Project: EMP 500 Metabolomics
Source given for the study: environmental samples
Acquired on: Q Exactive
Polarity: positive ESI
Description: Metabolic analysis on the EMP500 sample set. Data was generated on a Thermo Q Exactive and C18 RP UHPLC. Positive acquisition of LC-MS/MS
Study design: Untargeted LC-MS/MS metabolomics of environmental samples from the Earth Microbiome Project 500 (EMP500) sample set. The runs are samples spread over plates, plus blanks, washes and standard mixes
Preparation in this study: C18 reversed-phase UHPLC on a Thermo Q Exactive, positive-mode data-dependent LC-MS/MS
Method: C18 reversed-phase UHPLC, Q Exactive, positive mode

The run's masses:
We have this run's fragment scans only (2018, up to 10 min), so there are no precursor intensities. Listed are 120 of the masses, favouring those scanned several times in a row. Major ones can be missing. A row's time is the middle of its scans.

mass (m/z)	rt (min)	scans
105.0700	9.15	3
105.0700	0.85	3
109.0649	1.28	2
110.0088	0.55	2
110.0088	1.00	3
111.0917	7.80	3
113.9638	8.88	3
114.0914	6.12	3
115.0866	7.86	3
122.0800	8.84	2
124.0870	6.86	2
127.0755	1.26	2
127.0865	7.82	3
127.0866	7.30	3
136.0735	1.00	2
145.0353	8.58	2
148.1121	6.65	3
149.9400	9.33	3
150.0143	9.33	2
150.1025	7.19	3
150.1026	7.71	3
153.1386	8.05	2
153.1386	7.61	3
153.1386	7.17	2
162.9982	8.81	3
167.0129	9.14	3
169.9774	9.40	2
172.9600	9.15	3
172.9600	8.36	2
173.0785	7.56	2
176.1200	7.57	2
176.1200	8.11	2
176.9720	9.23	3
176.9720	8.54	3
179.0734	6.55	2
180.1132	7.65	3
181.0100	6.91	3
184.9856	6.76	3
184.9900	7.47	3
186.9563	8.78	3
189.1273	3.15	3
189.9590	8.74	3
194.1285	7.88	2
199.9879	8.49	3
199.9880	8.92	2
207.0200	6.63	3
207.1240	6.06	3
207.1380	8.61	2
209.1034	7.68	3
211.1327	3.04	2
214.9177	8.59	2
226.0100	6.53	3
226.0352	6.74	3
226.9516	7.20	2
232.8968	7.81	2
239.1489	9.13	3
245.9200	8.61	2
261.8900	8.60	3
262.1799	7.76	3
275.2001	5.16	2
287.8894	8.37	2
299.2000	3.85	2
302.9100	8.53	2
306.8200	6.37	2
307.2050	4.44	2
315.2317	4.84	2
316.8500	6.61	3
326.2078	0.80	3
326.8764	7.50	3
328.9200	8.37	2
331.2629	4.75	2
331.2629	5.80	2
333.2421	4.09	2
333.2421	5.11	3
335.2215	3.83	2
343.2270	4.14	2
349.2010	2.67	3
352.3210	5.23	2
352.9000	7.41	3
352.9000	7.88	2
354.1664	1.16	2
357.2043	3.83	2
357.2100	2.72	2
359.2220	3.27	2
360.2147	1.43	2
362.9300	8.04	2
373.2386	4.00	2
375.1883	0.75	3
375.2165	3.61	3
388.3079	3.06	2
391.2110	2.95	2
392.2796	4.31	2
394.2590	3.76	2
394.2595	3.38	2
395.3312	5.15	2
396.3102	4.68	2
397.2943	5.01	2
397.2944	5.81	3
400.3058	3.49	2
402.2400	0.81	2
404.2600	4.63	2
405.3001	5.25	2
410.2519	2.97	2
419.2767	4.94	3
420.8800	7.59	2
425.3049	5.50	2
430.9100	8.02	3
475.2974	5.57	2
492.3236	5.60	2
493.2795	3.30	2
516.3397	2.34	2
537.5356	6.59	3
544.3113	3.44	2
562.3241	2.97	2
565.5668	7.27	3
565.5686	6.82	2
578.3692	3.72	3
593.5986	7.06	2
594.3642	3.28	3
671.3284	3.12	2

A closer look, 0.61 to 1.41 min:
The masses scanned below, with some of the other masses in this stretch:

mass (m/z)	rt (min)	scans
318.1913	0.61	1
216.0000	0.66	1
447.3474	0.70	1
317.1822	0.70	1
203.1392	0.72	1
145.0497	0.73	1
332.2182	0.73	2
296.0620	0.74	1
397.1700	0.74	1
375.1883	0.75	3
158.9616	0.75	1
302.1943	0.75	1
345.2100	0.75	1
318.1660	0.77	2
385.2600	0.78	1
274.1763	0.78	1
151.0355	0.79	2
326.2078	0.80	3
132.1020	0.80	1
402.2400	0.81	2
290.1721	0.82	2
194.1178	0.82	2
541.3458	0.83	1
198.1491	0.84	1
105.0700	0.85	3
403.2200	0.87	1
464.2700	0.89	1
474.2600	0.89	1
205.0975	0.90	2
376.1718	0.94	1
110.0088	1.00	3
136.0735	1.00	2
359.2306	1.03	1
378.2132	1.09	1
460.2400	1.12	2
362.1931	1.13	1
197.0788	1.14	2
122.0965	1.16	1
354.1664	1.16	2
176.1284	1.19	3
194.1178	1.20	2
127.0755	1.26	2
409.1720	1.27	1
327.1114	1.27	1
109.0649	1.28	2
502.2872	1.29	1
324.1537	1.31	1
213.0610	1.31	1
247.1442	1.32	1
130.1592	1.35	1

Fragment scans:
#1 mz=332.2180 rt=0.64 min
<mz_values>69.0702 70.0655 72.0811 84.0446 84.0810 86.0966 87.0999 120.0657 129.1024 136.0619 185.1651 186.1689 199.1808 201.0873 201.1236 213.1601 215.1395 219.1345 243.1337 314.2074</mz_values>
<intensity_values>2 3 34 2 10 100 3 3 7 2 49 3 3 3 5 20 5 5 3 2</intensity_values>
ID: Likely formula C15H29N3O5 ([M+H]+, ion C15H30N3O5+).
Fragment ions: 72.0811 C4H10N+; 84.0810 C5H10N+; 86.0966 C5H12N+; 129.1024 C6H13N2O+; 185.1651 C10H21N2O+ (C5H9NO4 lost); 201.1236 C9H17N2O3+ (C6H13NO2 lost); 213.1601 C11H21N2O2+ (C4H9NO3 lost); 215.1395 C10H19N2O3+ (C5H11NO2 lost); 219.1345 C9H19N2O4+ (C6H11NO lost)
Chance of each structure for C15H29N3O5 [M+H]+: Leu-Val-Thr, CC(C)CC(N)C(=O)NC(C(=O)NC(C(=O)O)C(C)O)C(C)C: 0.09; Ile-Val-Thr, CCC(C)C(N)C(=O)NC(C(=O)NC(C(=O)O)C(C)O)C(C)C: 0.03; other: 0.88

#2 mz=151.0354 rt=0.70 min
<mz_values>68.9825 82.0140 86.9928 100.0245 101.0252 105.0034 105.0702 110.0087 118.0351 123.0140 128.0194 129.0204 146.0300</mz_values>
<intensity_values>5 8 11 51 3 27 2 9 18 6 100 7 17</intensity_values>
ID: Reads as magnesium adduct ion (MgC5H7N2O2+).

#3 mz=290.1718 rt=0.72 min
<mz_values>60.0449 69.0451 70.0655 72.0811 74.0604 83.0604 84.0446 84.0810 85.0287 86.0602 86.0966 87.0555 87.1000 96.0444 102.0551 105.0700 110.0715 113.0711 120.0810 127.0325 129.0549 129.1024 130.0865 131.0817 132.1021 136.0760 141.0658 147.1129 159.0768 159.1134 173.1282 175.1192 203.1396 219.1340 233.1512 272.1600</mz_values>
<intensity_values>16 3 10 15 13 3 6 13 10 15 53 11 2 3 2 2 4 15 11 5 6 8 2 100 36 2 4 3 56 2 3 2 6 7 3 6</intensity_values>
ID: Likely formula C12H23N3O5 ([M+H]+, ion C12H24N3O5+).
Fragment ions: 60.0449 C2H6NO+; 70.0655 C4H8N+; 72.0811 C4H10N+; 74.0604 C3H8NO+; 84.0446 C4H6NO+; 84.0810 C5H10N+; 85.0287 C4H5O2+; 86.0602 C4H8NO+; 86.0966 C5H12N+; 87.0555 C3H7N2O+; 113.0711 C5H9N2O+ (C7H15NO4 lost); 120.0810 C8H10N+; 129.0549 C6H9O3+ (C6H15N3O2 lost); 129.1024 C6H13N2O+ (C6H11NO4 lost); 132.1021 C6H14NO2+ (C6H10N2O3 lost); 159.0768 C6H11N2O3+ (C6H13NO2 lost); 203.1396 C9H19N2O3+ (C3H5NO2 lost); 219.1340 C9H19N2O4+ (C3H5NO lost); 272.1600 C12H22N3O4+ (H2O lost)
Chance of each structure for C12H23N3O5 [M+H]+: Gly-Thr-Leu, CC(C)CC(NC(=O)C(NC(=O)CN)C(C)O)C(=O)O: 0.15; Gly-Thr-Ile, CCC(C)C(NC(=O)C(NC(=O)CN)C(C)O)C(=O)O: 0.03; other: 0.82

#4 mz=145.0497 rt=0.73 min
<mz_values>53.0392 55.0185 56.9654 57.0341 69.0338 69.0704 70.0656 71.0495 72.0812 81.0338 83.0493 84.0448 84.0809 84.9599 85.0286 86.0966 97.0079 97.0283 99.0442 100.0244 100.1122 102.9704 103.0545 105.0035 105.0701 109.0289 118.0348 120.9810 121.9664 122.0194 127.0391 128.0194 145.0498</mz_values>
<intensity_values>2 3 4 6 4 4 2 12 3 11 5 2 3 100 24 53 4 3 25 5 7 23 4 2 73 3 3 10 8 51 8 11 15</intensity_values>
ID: Neutral losses: CH2O2 to 99.0442, C2H4O2 to 85.0286, CH2O2 + H2O to 81.0338, C2H2O3 to 71.0495. Low-mass fragments fit 85.0286 C4H5O2+, 81.0338 C5H5O+, 71.0495 C4H7O+, 57.0341 C3H5O+.

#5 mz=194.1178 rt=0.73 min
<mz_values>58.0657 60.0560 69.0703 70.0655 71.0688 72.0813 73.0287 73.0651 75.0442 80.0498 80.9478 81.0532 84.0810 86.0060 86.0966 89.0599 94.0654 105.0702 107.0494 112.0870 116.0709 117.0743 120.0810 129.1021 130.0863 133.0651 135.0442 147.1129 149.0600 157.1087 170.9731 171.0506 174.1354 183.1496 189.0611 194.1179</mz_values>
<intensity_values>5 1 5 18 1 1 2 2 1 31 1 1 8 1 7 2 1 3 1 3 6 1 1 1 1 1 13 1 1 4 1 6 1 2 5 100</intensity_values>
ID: Tentatively 6-pyridin-1-ium-1-ylhexanoic acid, O=C(O)CCCCC[n+]1ccccc1 (C11H16NO2, [M]+).
Fragment ions: 58.0657 C3H8N+ (C8H8O2 lost); 69.0703 C5H9+ (C6H7NO2 lost); 70.0655 C4H8N+ (C7H8O2 lost); 72.0813 C4H10N+ (C7H6O2 lost); 73.0287 C3H5O2+ (C8H11N lost); 73.0651 C4H9O+ (C7H7NO lost); 75.0442 C3H7O2+ (C8H9N lost); 80.0498 C5H6N+ (C6H10O2 lost); 84.0810 C5H10N+ (C6H6O2 lost); 86.0966 C5H12N+ (C6H4O2 lost); 105.0702 C8H9+ (C3H7NO2 lost); 116.0709 C5H10NO2+ (C6H6 lost); 133.0651 C9H9O+ (C2H7NO lost); 135.0442 C8H7O2+ (C3H9N lost); 194.1179 C11H16NO2+ precursor
Chance of each structure: 6-pyridin-1-ium-1-ylhexanoic acid, O=C(O)CCCCC[n+]1ccccc1 as [M]+: 0.65; 3,4-Methylenedioxy-N-methylamphetamine (MDMA), CNC(C)Cc1ccc2c(c1)OCO2 as [M+H]+: 0.03; other: 0.32

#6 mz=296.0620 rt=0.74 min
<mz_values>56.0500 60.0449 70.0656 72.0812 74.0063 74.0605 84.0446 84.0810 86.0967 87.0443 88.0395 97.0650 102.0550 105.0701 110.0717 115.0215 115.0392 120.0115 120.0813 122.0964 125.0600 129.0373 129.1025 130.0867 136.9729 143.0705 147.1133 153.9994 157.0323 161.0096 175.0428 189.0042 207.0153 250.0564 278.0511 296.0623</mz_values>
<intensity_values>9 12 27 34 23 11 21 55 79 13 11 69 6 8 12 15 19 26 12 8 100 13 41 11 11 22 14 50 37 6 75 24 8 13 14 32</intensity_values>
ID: Ion formula probably C10H18NO5S2+.
Fragment ions: 56.0500 C3H6N+; 60.0449 C2H6NO+; 70.0656 C4H8N+; 72.0812 C4H10N+; 74.0063 C2H4NS+; 74.0605 C3H8NO+; 84.0446 C4H6NO+; 84.0810 C5H10N+; 86.0967 C5H12N+; 87.0443 C4H7O2+; 88.0395 C3H6NO2+; 97.0650 C6H9O+ (C4H9NO4S2 lost); 102.0550 C4H8NO2+ (C6H10O3S2 lost); 105.0701 C8H9+; 115.0215 C5H7OS+ (C5H11NO4S lost); 115.0392 C5H7O3+ (C5H11NO2S2 lost); 120.0115 C3H6NO2S+ (C7H12O3S lost); 120.0813 C8H10N+; 122.0964 C8H12N+ (C2H6O5S2 lost); 125.0600 C7H9O2+ (C3H9NO3S2 lost); 129.0373 C6H9OS+ (C4H9NO4S lost); 130.0867 C6H12NO2+ (C4H6O3S2 lost); 136.9729 C3H5O2S2+ (C7H13NO3 lost); 143.0705 C7H11O3+ (C3H7NO2S2 lost); 153.9994 C3H8NO2S2+ (C7H10O3 lost); 157.0323 C7H9O2S+ (C3H9NO3S lost); 161.0096 C6H9OS2+ (C4H9NO4 lost); 175.0428 C7H11O3S+ (C3H7NO2S lost); 189.0042 C7H9O2S2+ (C3H9NO3 lost); 207.0153 C7H11O3S2+ (C3H7NO2 lost); 250.0564 C9H16NO3S2+ (CH2O2 lost); 278.0511 C10H16NO4S2+ (H2O lost); 296.0623 C10H18NO5S2+ precursor

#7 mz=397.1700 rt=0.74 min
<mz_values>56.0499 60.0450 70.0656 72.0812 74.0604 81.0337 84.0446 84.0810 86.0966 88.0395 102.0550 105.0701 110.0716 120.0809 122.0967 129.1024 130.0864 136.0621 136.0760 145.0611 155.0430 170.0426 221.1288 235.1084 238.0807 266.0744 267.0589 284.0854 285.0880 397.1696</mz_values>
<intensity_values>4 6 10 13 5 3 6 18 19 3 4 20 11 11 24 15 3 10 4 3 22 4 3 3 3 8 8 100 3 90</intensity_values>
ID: Ion formula probably C15H26N4NaO7+.
Fragment ions: 60.0450 C2H6NO+; 70.0656 C4H8N+; 72.0812 C4H10N+; 74.0604 C3H8NO+; 84.0446 C4H6NO+; 84.0810 C5H10N+; 86.0966 C5H12N+; 105.0701 C8H9+; 110.0716 C5H8N3+; 120.0809 C8H10N+; 122.0967 C8H12N+; 129.1024 C6H13N2O+; 155.0430 C4H8N2NaO3+; 266.0744 C9H13N3NaO5+ (C6H13NO2 lost); 267.0589 C9H12N2NaO6+ (C6H14N2O lost); 284.0854 C9H15N3NaO6+ (C6H11NO lost); 397.1696 C15H26N4NaO7+ precursor

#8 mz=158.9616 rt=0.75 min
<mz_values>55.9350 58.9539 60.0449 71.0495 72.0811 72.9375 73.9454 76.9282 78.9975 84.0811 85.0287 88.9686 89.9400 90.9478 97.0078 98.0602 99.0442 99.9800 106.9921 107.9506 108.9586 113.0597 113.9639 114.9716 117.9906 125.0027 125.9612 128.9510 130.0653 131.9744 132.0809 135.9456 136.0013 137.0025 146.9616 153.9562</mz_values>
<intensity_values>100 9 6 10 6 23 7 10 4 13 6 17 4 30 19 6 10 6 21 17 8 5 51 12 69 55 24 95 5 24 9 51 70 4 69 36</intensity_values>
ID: Likely salt cluster ion.

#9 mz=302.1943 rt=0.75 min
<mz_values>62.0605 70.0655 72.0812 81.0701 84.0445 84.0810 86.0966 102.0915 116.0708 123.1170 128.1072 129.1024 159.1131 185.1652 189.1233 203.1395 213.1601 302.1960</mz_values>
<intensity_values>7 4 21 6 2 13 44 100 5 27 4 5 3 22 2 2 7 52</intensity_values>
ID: Likely formula C15H27NO5 ([M+H]+, ion C15H28NO5+).
Fragment ions: 62.0605 C2H8NO+; 72.0812 C4H10N+; 81.0701 C6H9+; 84.0810 C5H10N+; 86.0966 C5H12N+; 102.0915 C5H12NO+; 116.0708 C5H10NO2+ (C10H18O3 lost); 123.1170 C9H15+ (C6H13NO5 lost); 302.1960 C15H28NO5+ precursor
Chance of each structure for C15H27NO5 [M+H]+: CC1(C)CC(OC(=O)CCC(=O)O)CC(C)(C)N1CCO: 0.18; CCON1C(C)(C)CC(OC(=O)CCC(=O)O)CC1(C)C: 0.05; other: 0.77

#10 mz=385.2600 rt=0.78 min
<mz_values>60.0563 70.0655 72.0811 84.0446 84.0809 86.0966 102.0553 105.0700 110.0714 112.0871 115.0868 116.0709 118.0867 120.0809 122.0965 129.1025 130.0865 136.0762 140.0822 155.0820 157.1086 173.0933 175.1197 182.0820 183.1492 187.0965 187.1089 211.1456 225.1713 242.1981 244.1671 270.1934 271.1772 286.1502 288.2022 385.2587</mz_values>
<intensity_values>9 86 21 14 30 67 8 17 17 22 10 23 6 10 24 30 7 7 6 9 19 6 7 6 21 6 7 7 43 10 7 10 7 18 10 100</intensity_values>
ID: Formula candidates: C22H33N4O2+, score 0.80. Top candidate: [M+H]+ of C22H32N4O2. If C22H33N4O2+: assigned ions: 225.1713 C11H21N4O+, 211.1456 C11H19N2O2+, 183.1492 C10H19N2O+, 175.1197 C6H15N4O2+, 157.1086 C6H13N4O+, 155.0820 C7H11N2O2+, 140.0822 C6H10N3O+, 136.0762 C8H10NO+, 130.0865 C6H12NO2+, 129.1025 C6H13N2O+, 122.0965 C8H12N+, 120.0809 C8H10N+, 118.0867 C5H12NO2+, 116.0709 C5H10NO2+, 115.0868 C5H11N2O+, 112.0871 C5H10N3+, 110.0714 C5H8N3+, 105.0700 C8H9+, 102.0553 C4H8NO2+, 86.0966 C5H12N+, 84.0809 C5H10N+, 84.0446 C4H6NO+, 72.0811 C4H10N+, 70.0655 C4H8N+.

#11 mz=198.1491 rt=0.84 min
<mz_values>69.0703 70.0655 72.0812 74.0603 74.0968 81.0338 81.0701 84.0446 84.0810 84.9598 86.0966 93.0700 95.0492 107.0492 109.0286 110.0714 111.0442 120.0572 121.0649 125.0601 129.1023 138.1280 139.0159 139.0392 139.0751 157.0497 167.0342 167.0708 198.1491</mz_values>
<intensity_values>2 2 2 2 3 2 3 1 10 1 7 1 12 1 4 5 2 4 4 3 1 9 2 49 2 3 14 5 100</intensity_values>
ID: Ion formula probably C11H20NO2+.

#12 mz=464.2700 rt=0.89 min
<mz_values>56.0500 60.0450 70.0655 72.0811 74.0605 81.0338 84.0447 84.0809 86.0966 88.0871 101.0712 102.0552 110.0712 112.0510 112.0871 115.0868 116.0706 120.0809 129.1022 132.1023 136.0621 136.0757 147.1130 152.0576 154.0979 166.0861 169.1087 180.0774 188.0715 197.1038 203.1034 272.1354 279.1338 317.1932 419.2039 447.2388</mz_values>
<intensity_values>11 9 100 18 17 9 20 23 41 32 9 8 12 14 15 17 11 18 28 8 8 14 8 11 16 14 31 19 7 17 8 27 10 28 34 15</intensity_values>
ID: Low-mass fragments fit 147.1130 C6H15N2O2+, 132.1023 C6H14NO2+, 120.0809 C8H10N+, 116.0706 C5H10NO2+, 115.0868 C5H11N2O+, 110.0712 C5H8N3+, 102.0552 C4H8NO2+, 101.0712 C4H9N2O+, 88.0871 C3H10N3+, 86.0966 C5H12N+, 84.0809 C5H10N+, 84.0447 C4H6NO+, 81.0338 C5H5O+, 74.0605 C3H8NO+, 72.0811 C4H10N+, 70.0655 C4H8N+, 60.0450 C2H6NO+, 56.0500 C3H6N+. Commonly read as 120.0809 (phenylalanine immonium), 86.0966 (leucine or isoleucine immonium), 84.0809 (lysine or pipecolate immonium), though other structures fit.

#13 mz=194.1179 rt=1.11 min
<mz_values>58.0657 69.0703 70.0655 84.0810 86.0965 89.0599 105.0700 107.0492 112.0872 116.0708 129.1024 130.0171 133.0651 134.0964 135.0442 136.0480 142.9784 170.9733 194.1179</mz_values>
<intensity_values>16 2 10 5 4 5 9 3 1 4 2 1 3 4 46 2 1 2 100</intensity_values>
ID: Composition C11H16NO2+; not identified further.
Fragment ions: 58.0657 C3H8N+ (C8H8O2 lost); 70.0655 C4H8N+ (C7H8O2 lost); 84.0810 C5H10N+ (C6H6O2 lost); 86.0965 C5H12N+ (C6H4O2 lost); 105.0700 C8H9+ (C3H7NO2 lost); 107.0492 C7H7O+ (C4H9NO lost); 116.0708 C5H10NO2+ (C6H6 lost); 133.0651 C9H9O+ (C2H7NO lost); 134.0964 C9H12N+ (C2H4O2 lost); 135.0442 C8H7O2+ (C3H9N lost); 194.1179 C11H16NO2+ precursor
Chance of each structure for C11H15NO2 [M+H]+: 3,4-Methylenedioxy-N-methylamphetamine (MDMA), CNC(C)Cc1ccc2c(c1)OCO2: 0.17; 1-(1,3-benzodioxol-4-yl)-N-methylpropan-2-amine, CNC(C)Cc1cccc2c1OCO2: 0.06; 1,3-Benzodioxolylbutanamine, CCC(N)Cc1ccc2c(c1)OCO2: 0.04; other: 0.73

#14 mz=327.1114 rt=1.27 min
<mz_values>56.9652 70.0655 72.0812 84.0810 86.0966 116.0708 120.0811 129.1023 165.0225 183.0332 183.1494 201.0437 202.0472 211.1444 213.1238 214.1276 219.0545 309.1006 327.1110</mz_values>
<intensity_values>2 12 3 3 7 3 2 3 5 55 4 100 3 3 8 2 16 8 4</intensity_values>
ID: Low-mass fragments fit 86.0966 C5H12N+, 70.0655 C4H8N+. Formula candidates: C13H19N4O4S+, score 0.23.

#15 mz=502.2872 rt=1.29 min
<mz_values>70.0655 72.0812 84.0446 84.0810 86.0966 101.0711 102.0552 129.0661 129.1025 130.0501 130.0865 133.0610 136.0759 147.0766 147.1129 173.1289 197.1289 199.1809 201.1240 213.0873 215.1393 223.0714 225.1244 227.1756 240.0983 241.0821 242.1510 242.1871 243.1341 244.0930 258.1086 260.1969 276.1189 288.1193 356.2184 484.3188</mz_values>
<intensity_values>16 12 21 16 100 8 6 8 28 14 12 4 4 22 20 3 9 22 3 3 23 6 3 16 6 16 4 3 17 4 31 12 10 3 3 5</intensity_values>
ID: Ion formula probably C22H40N5O8+. Another ion of the same compound would help confirm this.
Fragment ions: 70.0655 C4H8N+; 72.0812 C4H10N+; 84.0446 C4H6NO+; 84.0810 C5H10N+; 86.0966 C5H12N+; 101.0711 C4H9N2O+; 102.0552 C4H8NO2+; 129.0661 C5H9N2O2+; 129.1025 C6H13N2O+; 130.0501 C5H8NO3+; 130.0865 C6H12NO2+; 133.0610 C4H9N2O3+; 136.0759 C8H10NO+; 147.0766 C5H11N2O3+; 147.1129 C6H15N2O2+; 197.1289 C10H17N2O2+; 199.1809 C11H23N2O+; 215.1393 C10H19N2O3+; 223.0714 C10H11N2O4+; 227.1756 C12H23N2O2+; 240.0983 C10H14N3O4+; 241.0821 C10H13N2O5+; 243.1341 C11H19N2O4+; 244.0930 C9H14N3O5+; 258.1086 C10H16N3O5+; 260.1969 C12H26N3O3+; 276.1189 C10H18N3O6+

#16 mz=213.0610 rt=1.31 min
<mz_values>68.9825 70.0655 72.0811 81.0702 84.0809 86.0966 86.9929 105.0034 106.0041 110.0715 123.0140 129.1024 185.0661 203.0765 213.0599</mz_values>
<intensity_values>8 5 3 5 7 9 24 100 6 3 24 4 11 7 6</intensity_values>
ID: Neutral losses: CO to 185.0661.

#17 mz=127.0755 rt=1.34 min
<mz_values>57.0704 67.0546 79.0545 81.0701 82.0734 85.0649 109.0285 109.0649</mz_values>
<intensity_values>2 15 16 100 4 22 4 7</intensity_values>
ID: Composition C7H11O2+; not identified further.
Fragment ions: 67.0546 C5H7+ (C2H4O2 lost); 79.0545 C6H7+ (CH4O2 lost); 81.0701 C6H9+ (CH2O2 lost); 85.0649 C5H9O+ (C2H2O lost); 109.0649 C7H9O+ (H2O lost)

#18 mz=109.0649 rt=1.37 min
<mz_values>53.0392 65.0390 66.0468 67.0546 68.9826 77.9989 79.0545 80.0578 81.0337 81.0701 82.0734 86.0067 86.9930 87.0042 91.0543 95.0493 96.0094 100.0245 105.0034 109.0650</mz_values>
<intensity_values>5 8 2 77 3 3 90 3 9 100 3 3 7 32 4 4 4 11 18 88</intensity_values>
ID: Composition C7H9O+; not identified further.
Fragment ions: 53.0392 C4H5+ (C3H4O lost); 65.0390 C5H5+ (C2H4O lost); 67.0546 C5H7+ (C2H2O lost); 79.0545 C6H7+ (CH2O lost); 81.0337 C5H5O+ (C2H4 lost); 81.0701 C6H9+ (CO lost); 91.0543 C7H7+ (H2O lost); 109.0650 C7H9O+ precursor

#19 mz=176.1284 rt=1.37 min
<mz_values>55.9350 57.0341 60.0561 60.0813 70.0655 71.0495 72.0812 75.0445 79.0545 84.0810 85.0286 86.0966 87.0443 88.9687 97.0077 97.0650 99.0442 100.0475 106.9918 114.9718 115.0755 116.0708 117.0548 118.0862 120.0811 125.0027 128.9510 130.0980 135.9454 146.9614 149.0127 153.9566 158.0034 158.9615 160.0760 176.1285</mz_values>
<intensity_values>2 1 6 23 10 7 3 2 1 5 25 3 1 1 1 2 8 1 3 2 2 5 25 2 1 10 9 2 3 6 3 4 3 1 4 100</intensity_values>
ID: Composition C8H18NO3+; not identified further.
Fragment ions: 60.0813 C3H10N+ (C5H8O3 lost); 70.0655 C4H8N+ (C4H10O3 lost); 71.0495 C4H7O+ (C4H11NO2 lost); 72.0812 C4H10N+ (C4H8O3 lost); 75.0445 C3H7O2+ (C5H11NO lost); 84.0810 C5H10N+ (C3H8O3 lost); 85.0286 C4H5O2+; 86.0966 C5H12N+ (C3H6O3 lost); 97.0650 C6H9O+; 99.0442 C5H7O2+; 115.0755 C6H11O2+ (C2H7NO lost); 116.0708 C5H10NO2+ (C3H8O lost); 117.0548 C5H9O3+ (C3H9N lost); 118.0862 C5H12NO2+ (C3H6O lost); 176.1285 C8H18NO3+ precursor

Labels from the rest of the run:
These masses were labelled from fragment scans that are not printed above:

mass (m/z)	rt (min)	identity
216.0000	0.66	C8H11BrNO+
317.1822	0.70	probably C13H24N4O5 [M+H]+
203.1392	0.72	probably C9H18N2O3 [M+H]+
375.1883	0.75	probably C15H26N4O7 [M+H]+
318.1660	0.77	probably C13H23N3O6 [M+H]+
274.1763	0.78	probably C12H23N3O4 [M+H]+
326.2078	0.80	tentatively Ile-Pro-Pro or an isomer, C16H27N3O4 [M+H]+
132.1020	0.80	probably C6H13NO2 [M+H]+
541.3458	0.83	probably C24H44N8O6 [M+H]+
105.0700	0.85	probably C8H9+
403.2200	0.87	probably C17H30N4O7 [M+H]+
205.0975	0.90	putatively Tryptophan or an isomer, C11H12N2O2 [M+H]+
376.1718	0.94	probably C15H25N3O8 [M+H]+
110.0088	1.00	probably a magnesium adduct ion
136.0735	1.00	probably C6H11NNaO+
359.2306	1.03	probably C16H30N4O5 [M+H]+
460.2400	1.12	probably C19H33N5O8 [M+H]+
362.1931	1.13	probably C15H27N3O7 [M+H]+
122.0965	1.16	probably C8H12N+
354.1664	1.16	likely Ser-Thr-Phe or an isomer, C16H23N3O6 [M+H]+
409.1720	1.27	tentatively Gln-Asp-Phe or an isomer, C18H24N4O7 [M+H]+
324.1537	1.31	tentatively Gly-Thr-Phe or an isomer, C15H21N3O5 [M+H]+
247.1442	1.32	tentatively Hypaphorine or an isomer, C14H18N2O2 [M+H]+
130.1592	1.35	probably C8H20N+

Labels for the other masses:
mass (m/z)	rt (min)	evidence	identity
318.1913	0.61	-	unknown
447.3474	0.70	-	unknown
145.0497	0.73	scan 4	unknown
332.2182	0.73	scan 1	probably C15H29N3O5 [M+H]+
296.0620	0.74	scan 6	tentatively C10H18NO5S2+
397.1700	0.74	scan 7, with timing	probably [M+Na]+ of the molecule that gives 375.1883 (C15H26N4O7)
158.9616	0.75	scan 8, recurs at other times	probably a salt cluster ion (perhaps background, or a peak's tail)
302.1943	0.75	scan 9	probably C15H27NO5 [M+H]+
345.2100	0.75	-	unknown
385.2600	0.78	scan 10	unknown
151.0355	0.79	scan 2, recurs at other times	probably a magnesium adduct ion (perhaps background, or a peak's tail)
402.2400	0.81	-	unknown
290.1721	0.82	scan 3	probably C12H23N3O5 [M+H]+
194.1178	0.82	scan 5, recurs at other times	tentatively 6-pyridin-1-ium-1-ylhexanoic acid, C11H16NO2 [M]+ (perhaps background, or a peak's tail)
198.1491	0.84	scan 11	tentatively C11H20NO2+
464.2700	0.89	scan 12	unknown
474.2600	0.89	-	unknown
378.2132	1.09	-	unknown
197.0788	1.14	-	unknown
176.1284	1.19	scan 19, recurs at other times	C8H18NO3+ (perhaps background, or a peak's tail)
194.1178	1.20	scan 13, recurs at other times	C11H16NO2+ (perhaps background, or a peak's tail)
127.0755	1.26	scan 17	C7H11O2+
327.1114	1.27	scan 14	unknown
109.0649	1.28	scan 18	C7H9O+
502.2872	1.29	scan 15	tentatively C22H40N5O8+
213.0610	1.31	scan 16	unknown

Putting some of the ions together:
- At 0.75 min, 2 masses probably come from one molecule, C15H26N4O7: 375.1883 [M+H]+ and 397.1700 [M+Na]+.